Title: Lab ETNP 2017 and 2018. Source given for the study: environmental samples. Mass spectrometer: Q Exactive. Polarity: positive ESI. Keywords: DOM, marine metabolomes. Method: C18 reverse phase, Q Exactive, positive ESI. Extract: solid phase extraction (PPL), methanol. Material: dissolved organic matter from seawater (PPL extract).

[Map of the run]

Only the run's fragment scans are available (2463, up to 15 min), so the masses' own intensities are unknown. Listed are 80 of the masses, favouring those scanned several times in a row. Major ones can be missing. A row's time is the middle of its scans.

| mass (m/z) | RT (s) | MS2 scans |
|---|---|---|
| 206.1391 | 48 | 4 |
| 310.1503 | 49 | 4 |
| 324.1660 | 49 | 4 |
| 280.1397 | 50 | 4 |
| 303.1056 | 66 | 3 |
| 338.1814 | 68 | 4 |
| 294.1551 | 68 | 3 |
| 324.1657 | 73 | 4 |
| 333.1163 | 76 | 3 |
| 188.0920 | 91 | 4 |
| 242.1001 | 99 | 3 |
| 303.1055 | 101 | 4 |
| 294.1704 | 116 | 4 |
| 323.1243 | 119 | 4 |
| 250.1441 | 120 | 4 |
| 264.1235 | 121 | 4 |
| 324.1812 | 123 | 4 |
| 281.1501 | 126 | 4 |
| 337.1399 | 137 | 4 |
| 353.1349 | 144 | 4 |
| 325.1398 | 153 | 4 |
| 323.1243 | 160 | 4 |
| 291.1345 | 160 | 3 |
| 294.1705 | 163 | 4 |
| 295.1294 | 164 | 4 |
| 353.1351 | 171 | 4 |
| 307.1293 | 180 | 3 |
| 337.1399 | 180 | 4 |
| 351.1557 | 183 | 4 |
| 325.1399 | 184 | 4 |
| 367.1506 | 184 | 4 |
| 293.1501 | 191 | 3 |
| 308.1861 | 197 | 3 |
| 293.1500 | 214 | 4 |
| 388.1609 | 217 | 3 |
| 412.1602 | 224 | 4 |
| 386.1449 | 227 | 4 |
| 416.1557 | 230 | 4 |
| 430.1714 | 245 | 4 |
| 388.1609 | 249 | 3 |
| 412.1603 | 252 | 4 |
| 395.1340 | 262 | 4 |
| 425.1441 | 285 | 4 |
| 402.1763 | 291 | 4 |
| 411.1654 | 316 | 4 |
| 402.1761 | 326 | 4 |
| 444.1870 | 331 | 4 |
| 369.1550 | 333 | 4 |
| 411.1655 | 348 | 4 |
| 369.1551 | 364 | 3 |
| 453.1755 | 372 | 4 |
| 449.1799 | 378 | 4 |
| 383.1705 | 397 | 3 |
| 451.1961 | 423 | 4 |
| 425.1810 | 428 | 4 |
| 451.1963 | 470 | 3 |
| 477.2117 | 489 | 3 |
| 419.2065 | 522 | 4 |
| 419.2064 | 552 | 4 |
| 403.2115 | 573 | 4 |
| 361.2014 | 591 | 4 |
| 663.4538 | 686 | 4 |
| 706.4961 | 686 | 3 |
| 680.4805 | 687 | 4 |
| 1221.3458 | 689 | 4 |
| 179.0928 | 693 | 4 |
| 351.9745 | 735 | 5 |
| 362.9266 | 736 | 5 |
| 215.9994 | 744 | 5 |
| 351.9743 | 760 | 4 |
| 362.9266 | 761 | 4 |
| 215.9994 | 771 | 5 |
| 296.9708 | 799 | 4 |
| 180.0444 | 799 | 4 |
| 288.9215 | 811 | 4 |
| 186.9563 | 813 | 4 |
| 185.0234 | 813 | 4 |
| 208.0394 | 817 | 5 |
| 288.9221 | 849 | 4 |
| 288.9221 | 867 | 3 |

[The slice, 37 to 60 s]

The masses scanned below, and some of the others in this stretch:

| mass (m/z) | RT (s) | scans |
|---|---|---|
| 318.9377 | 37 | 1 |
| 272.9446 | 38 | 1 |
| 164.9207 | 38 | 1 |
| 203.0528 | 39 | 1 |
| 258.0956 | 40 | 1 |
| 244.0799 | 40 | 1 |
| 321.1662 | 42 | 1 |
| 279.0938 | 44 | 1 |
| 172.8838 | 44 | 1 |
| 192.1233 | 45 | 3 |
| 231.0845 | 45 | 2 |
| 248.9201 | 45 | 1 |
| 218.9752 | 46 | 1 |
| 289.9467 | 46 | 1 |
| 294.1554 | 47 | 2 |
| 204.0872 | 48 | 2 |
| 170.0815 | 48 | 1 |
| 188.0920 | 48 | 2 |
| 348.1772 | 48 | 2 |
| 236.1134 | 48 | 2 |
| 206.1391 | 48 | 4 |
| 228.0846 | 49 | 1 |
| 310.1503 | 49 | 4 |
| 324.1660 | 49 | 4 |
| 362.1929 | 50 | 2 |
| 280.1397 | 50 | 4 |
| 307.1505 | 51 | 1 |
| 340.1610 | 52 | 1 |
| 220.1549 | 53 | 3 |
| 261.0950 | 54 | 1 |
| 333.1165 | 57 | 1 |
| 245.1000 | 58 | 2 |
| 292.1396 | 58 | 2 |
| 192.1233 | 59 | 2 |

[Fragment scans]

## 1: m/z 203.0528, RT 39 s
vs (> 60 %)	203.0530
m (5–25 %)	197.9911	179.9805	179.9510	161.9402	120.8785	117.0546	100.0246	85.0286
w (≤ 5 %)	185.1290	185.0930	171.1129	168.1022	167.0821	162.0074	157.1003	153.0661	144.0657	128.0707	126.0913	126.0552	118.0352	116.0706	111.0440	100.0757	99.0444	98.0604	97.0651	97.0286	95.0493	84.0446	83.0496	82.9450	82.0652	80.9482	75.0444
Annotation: Best ion formula, uncertain: C6H12NaO6+.

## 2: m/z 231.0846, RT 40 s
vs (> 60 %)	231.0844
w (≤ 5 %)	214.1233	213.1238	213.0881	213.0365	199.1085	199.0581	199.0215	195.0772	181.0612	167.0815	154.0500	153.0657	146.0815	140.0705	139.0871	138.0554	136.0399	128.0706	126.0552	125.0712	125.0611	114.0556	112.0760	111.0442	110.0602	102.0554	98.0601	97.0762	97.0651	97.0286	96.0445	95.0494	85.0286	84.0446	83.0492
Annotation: Best ion formula, uncertain: C8H16NaO6+.

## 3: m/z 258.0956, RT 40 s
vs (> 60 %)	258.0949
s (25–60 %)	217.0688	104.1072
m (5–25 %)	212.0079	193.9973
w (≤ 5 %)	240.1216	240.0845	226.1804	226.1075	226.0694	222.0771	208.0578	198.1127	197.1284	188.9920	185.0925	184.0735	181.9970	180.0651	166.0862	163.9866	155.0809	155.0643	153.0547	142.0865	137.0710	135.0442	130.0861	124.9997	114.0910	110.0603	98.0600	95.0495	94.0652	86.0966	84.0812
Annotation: Best ion formula, uncertain: C9H17NNaO6+. This ion alone may not settle the call.
Assigned peaks: 86.0966 C5H12N+ | 104.1072 C5H14NO+ | 217.0688 C7H14NaO6+ | 226.0694 C8H13NNaO5+ | 240.0845 C9H15NNaO5+ | 258.0949 precursor

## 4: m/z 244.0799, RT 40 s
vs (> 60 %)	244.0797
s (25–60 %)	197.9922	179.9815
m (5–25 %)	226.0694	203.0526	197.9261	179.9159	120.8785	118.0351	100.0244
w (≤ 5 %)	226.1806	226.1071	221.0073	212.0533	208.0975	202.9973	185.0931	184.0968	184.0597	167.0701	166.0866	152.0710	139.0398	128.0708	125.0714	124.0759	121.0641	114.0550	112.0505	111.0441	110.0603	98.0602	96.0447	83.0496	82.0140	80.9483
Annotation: Neutral losses: H2O to 226.0694. By mass alone: 166.0866 C9H12NO2+, 152.0710 C8H10NO2+, 128.0708 C6H10NO2+, 125.0714 C6H9N2O+, 124.0759 C7H10NO+, 114.0550 C5H8NO2+, 112.0505 C4H6N3O+, 111.0441 C6H7O2+, 110.0603 C6H8NO+, 98.0602 C5H8NO+, 96.0447 C5H6NO+, 83.0496 C5H7O+.

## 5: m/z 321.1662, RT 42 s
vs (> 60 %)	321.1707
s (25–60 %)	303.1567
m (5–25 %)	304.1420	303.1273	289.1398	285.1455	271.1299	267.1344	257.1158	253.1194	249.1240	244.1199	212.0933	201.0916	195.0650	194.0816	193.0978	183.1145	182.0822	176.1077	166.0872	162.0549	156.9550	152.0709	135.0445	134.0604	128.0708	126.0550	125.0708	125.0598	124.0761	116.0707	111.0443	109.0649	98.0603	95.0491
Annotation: Neutral losses: H2O to 303.1567, CH4O to 289.1398, 2 H2O to 285.1455, 3 H2O to 267.1344. By mass alone: 128.0708 C6H10NO2+, 126.0550 C6H8NO2+, 125.0708 C6H9N2O+, 125.0598 C7H9O2+, 124.0761 C7H10NO+, 116.0707 C5H10NO2+, 111.0443 C6H7O2+, 109.0649 C7H9O+, 98.0603 C5H8NO+, 95.0491 C6H7O+.

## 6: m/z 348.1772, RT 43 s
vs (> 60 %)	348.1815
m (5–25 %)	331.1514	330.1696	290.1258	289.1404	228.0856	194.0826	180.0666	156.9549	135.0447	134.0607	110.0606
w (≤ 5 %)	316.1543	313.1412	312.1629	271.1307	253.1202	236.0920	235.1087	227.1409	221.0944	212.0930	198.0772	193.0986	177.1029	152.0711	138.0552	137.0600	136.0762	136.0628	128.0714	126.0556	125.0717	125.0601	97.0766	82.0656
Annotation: Neutral losses: NH3 to 331.1514, H2O + NH3 to 313.1412. By mass alone: 152.0711 C8H10NO2+, 138.0552 C7H8NO2+, 137.0600 C8H9O2+, 136.0762 C8H10NO+, 126.0556 C6H8NO2+, 125.0601 C7H9O2+, 110.0606 C6H8NO+, 97.0766 C5H9N2+, 82.0656 C5H8N+.

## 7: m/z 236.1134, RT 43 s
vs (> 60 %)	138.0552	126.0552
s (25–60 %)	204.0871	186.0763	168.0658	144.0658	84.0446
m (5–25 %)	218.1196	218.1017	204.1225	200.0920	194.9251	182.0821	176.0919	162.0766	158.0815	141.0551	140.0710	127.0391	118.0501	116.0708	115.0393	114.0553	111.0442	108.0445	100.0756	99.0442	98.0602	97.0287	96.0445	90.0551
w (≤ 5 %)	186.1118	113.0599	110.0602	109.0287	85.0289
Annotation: [M+H]+ of C9H17NO6; probably Methyl 2-acetamido-2-deoxy-glucopyranoside, COC1OC(CO)C(O)C(O)C1NC(C)=O or a near isomer. Class: Organooxygen compounds.
Assigned peaks: 84.0446 C4H6NO+ | 85.0289 C4H5O2+ | 90.0551 C3H8NO2+ | 96.0445 C5H6NO+ | 97.0287 C5H5O2+ | 98.0602 C5H8NO+ | 99.0442 C5H7O2+ | 100.0756 C5H10NO+ | 108.0445 C6H6NO+ | 109.0287 C6H5O2+ | 110.0602 C6H8NO+ | 111.0442 C6H7O2+ | 113.0599 C6H9O2+ | 114.0553 C5H8NO2+ | 115.0393 C5H7O3+ | 116.0708 C5H10NO2+ | 118.0501 C4H8NO3+ | 126.0552 C6H8NO2+ | 127.0391 C6H7O3+ | 138.0552 C7H8NO2+ | 140.0710 C7H10NO2+ | 141.0551 C7H9O3+ | 144.0658 C6H10NO3+ | 158.0815 C7H12NO3+ | 162.0766 C6H12NO4+ | 168.0658 C8H10NO3+ | 176.0919 C7H14NO4+ | 182.0821 C9H12NO3+ | 186.0763 C8H12NO4+ | 200.0920 C9H14NO4+ | 204.0871 C8H14NO5+ | 218.1017 C9H16NO5+

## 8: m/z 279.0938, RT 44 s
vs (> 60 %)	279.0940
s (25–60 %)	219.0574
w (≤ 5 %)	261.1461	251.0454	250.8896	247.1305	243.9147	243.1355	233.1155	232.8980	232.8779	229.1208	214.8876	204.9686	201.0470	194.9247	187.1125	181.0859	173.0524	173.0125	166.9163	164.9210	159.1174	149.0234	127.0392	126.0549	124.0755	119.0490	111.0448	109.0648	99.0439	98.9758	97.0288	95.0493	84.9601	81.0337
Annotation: Best ion formula, uncertain: C18H16OP+. This scan alone may not settle the call.

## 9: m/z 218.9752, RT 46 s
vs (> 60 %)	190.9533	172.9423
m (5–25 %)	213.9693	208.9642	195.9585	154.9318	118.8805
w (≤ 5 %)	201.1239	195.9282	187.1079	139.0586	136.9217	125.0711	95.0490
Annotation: Reads as inorganic or metal-containing ion.

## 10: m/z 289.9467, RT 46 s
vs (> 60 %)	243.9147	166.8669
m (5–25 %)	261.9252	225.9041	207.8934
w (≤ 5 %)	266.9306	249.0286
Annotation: Reads as inorganic or metal-containing ion.

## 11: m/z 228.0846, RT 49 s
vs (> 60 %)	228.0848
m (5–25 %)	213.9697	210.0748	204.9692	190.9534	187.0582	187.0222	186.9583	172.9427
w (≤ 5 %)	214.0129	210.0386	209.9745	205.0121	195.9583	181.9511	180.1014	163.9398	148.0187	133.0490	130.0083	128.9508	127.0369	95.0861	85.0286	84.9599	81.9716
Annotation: Likely formula C8H15NO5 ([M+Na]+, ion C8H15NNaO5+).

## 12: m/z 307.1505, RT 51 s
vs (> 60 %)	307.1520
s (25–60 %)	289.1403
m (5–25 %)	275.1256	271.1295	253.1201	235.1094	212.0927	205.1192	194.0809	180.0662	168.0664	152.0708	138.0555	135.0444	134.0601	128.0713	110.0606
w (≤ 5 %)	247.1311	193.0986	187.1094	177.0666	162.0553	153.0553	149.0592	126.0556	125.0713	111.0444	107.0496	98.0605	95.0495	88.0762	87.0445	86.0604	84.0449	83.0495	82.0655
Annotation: Likely formula C12H22N2O7 ([M+H]+, ion C12H23N2O7+).
Assigned peaks: 82.0655 C5H8N+ | 83.0495 C5H7O+ | 84.0449 C4H6NO+ | 86.0604 C4H8NO+ | 87.0445 C4H7O2+ | 88.0762 C4H10NO+ | 95.0495 C6H7O+ | 98.0605 C5H8NO+ | 107.0496 C7H7O+ | 110.0606 C6H8NO+ | 111.0444 C6H7O2+ | 125.0713 C6H9N2O+ | 126.0556 C6H8NO2+ | 128.0713 C6H10NO2+ | 134.0601 C8H8NO+ | 135.0444 C8H7O2+ | 138.0555 C7H8NO2+ | 149.0592 C9H9O2+ | 152.0708 C8H10NO2+ | 153.0553 C8H9O3+ | 162.0553 C9H8NO2+ | 168.0664 C8H10NO3+ | 177.0666 C9H9N2O2+ | 180.0662 C9H10NO3+ | 194.0809 C10H12NO3+ | 205.1192 C8H17N2O4+ | 212.0927 C10H14NO4+ | 271.1295 C12H19N2O5+ | 289.1403 C12H21N2O6+ | 307.1520 precursor

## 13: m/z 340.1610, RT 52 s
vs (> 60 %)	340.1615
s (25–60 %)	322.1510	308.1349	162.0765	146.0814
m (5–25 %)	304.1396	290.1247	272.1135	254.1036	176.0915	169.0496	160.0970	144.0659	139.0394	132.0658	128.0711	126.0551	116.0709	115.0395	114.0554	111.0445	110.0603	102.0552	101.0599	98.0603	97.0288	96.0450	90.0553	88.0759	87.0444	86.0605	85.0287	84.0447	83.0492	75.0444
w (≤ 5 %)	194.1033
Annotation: Composition C13H26NO9+; not identified further.
Assigned peaks: 75.0444 C3H7O2+ | 83.0492 C5H7O+ | 84.0447 C4H6NO+ | 85.0287 C4H5O2+ | 86.0605 C4H8NO+ | 87.0444 C4H7O2+ | 88.0759 C4H10NO+ | 90.0553 C3H8NO2+ | 96.0450 C5H6NO+ | 97.0288 C5H5O2+ | 98.0603 C5H8NO+ | 101.0599 C5H9O2+ | 102.0552 C4H8NO2+ | 110.0603 C6H8NO+ | 111.0445 C6H7O2+ | 114.0554 C5H8NO2+ | 115.0395 C5H7O3+ | 116.0709 C5H10NO2+ | 126.0551 C6H8NO2+ | 128.0711 C6H10NO2+ | 132.0658 C5H10NO3+ | 139.0394 C7H7O3+ | 144.0659 C6H10NO3+ | 146.0814 C6H12NO3+ | 160.0970 C7H14NO3+ | 162.0765 C6H12NO4+ | 169.0496 C8H9O4+ | 176.0915 C7H14NO4+ | 194.1033 C7H16NO5+ | 254.1036 C12H16NO5+ | 272.1135 C12H18NO6+ | 290.1247 C12H20NO7+ | 304.1396 C13H22NO7+ | 308.1349 C12H22NO8+ | 322.1510 C13H24NO8+ | 340.1615 precursor

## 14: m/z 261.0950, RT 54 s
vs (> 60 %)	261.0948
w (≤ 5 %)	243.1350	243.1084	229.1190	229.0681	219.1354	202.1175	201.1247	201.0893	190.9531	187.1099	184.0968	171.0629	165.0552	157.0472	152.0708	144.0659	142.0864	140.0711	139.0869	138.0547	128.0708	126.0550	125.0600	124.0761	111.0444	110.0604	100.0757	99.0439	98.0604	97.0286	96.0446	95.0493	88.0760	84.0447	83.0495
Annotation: Best ion formula, uncertain: C9H18NaO7+. This scan alone may not settle the call.

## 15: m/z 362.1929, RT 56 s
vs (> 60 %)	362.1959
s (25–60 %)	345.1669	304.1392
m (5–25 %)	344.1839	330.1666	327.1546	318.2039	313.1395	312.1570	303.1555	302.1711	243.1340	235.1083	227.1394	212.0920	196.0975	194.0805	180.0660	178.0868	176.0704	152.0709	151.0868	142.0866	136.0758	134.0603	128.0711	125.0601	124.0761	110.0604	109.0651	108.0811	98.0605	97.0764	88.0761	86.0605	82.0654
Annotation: Neutral losses: NH3 to 345.1669, CH4O to 330.1666, CO2 to 318.2039, C2H4O2 to 302.1711. Formula candidates: C15H28N3O7+, score 0.70. If right, neutral C15H27N3O7, [M+H]+. Under C15H28N3O7+: assigned product ions: 345.1669 C15H25N2O7+, 330.1666 C14H24N3O6+, 327.1546 C15H23N2O6+, 313.1395 C14H21N2O6+, 304.1392 C13H22NO7+, 303.1555 C13H23N2O6+, 302.1711 C13H24N3O5+, 243.1340 C11H19N2O4+, 235.1083 C12H15N2O3+, 227.1394 C11H19N2O3+, 212.0920 C10H14NO4+, 196.0975 C10H14NO3+, 180.0660 C9H10NO3+, 178.0868 C10H12NO2+, 176.0704 C10H10NO2+, 152.0709 C8H10NO2+, 151.0868 C8H11N2O+, 142.0866 C7H12NO2+, 136.0758 C8H10NO+, 134.0603 C8H8NO+, 128.0711 C6H10NO2+, 125.0601 C7H9O2+, 124.0761 C7H10NO+, 110.0604 C6H8NO+, 109.0651 C7H9O+, 108.0811 C7H10N+, 98.0605 C5H8NO+, 97.0764 C5H9N2+, 88.0761 C4H10NO+, 86.0605 C4H8NO+, 82.0654 C5H8N+.

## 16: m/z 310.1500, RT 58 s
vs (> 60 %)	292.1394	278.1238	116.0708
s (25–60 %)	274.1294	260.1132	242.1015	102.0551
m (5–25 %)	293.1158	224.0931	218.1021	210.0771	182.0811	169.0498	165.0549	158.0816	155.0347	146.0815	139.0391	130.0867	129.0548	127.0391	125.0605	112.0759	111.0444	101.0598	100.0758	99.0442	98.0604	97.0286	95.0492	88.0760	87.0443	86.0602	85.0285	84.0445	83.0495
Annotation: Composition C12H24NO8+; not identified further. Class: Organooxygen compounds.
Assigned peaks: 83.0495 C5H7O+ | 84.0445 C4H6NO+ | 85.0285 C4H5O2+ | 86.0602 C4H8NO+ | 87.0443 C4H7O2+ | 88.0760 C4H10NO+ | 95.0492 C6H7O+ | 97.0286 C5H5O2+ | 98.0604 C5H8NO+ | 99.0442 C5H7O2+ | 100.0758 C5H10NO+ | 101.0598 C5H9O2+ | 102.0551 C4H8NO2+ | 111.0444 C6H7O2+ | 112.0759 C6H10NO+ | 116.0708 C5H10NO2+ | 125.0605 C7H9O2+ | 127.0391 C6H7O3+ | 129.0548 C6H9O3+ | 130.0867 C6H12NO2+ | 139.0391 C7H7O3+ | 146.0815 C6H12NO3+ | 155.0347 C7H7O4+ | 158.0816 C7H12NO3+ | 165.0549 C9H9O3+ | 169.0498 C8H9O4+ | 182.0811 C9H12NO3+ | 210.0771 C10H12NO4+ | 218.1021 C9H16NO5+ | 224.0931 C11H14NO4+ | 260.1132 C11H18NO6+ | 274.1294 C12H20NO6+ | 278.1238 C11H20NO7+ | 292.1394 C12H22NO7+

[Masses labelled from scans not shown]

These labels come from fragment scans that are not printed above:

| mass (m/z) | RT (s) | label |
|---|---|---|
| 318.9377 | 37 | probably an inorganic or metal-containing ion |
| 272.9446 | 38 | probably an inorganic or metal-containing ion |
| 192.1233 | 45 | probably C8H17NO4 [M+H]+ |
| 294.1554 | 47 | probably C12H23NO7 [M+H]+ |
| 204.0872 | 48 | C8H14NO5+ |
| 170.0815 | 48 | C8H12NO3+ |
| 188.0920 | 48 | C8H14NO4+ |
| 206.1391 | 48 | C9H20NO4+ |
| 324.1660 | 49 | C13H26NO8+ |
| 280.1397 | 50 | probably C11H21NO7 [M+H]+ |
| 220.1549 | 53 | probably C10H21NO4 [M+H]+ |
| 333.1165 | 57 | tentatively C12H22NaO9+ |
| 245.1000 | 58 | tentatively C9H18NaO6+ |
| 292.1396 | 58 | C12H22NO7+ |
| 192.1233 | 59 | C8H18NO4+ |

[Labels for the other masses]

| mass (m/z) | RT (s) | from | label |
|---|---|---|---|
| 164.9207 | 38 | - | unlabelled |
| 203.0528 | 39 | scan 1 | tentatively C6H12NaO6+ |
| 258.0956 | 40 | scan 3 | tentatively C9H17NNaO6+ |
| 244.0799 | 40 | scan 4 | unlabelled |
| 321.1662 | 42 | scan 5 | unlabelled |
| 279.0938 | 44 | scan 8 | tentatively C18H16OP+ |
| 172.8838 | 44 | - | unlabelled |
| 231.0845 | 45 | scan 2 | tentatively C8H16NaO6+ |
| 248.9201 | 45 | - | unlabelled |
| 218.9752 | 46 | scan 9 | probably an inorganic or metal-containing ion |
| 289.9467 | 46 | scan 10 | probably an inorganic or metal-containing ion |
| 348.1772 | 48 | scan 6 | unlabelled |
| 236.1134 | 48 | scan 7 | likely Methyl 2-acetamido-2-deoxy-glucopyranoside or an isomer, C9H17NO6 [M+H]+ |
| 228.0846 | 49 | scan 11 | probably C8H15NO5 [M+Na]+ |
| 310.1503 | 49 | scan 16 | C12H24NO8+ |
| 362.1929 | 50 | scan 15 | unlabelled |
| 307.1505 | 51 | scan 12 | probably C12H22N2O7 [M+H]+ |
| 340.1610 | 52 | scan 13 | C13H26NO9+ |
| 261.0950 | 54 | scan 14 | tentatively C9H18NaO7+ |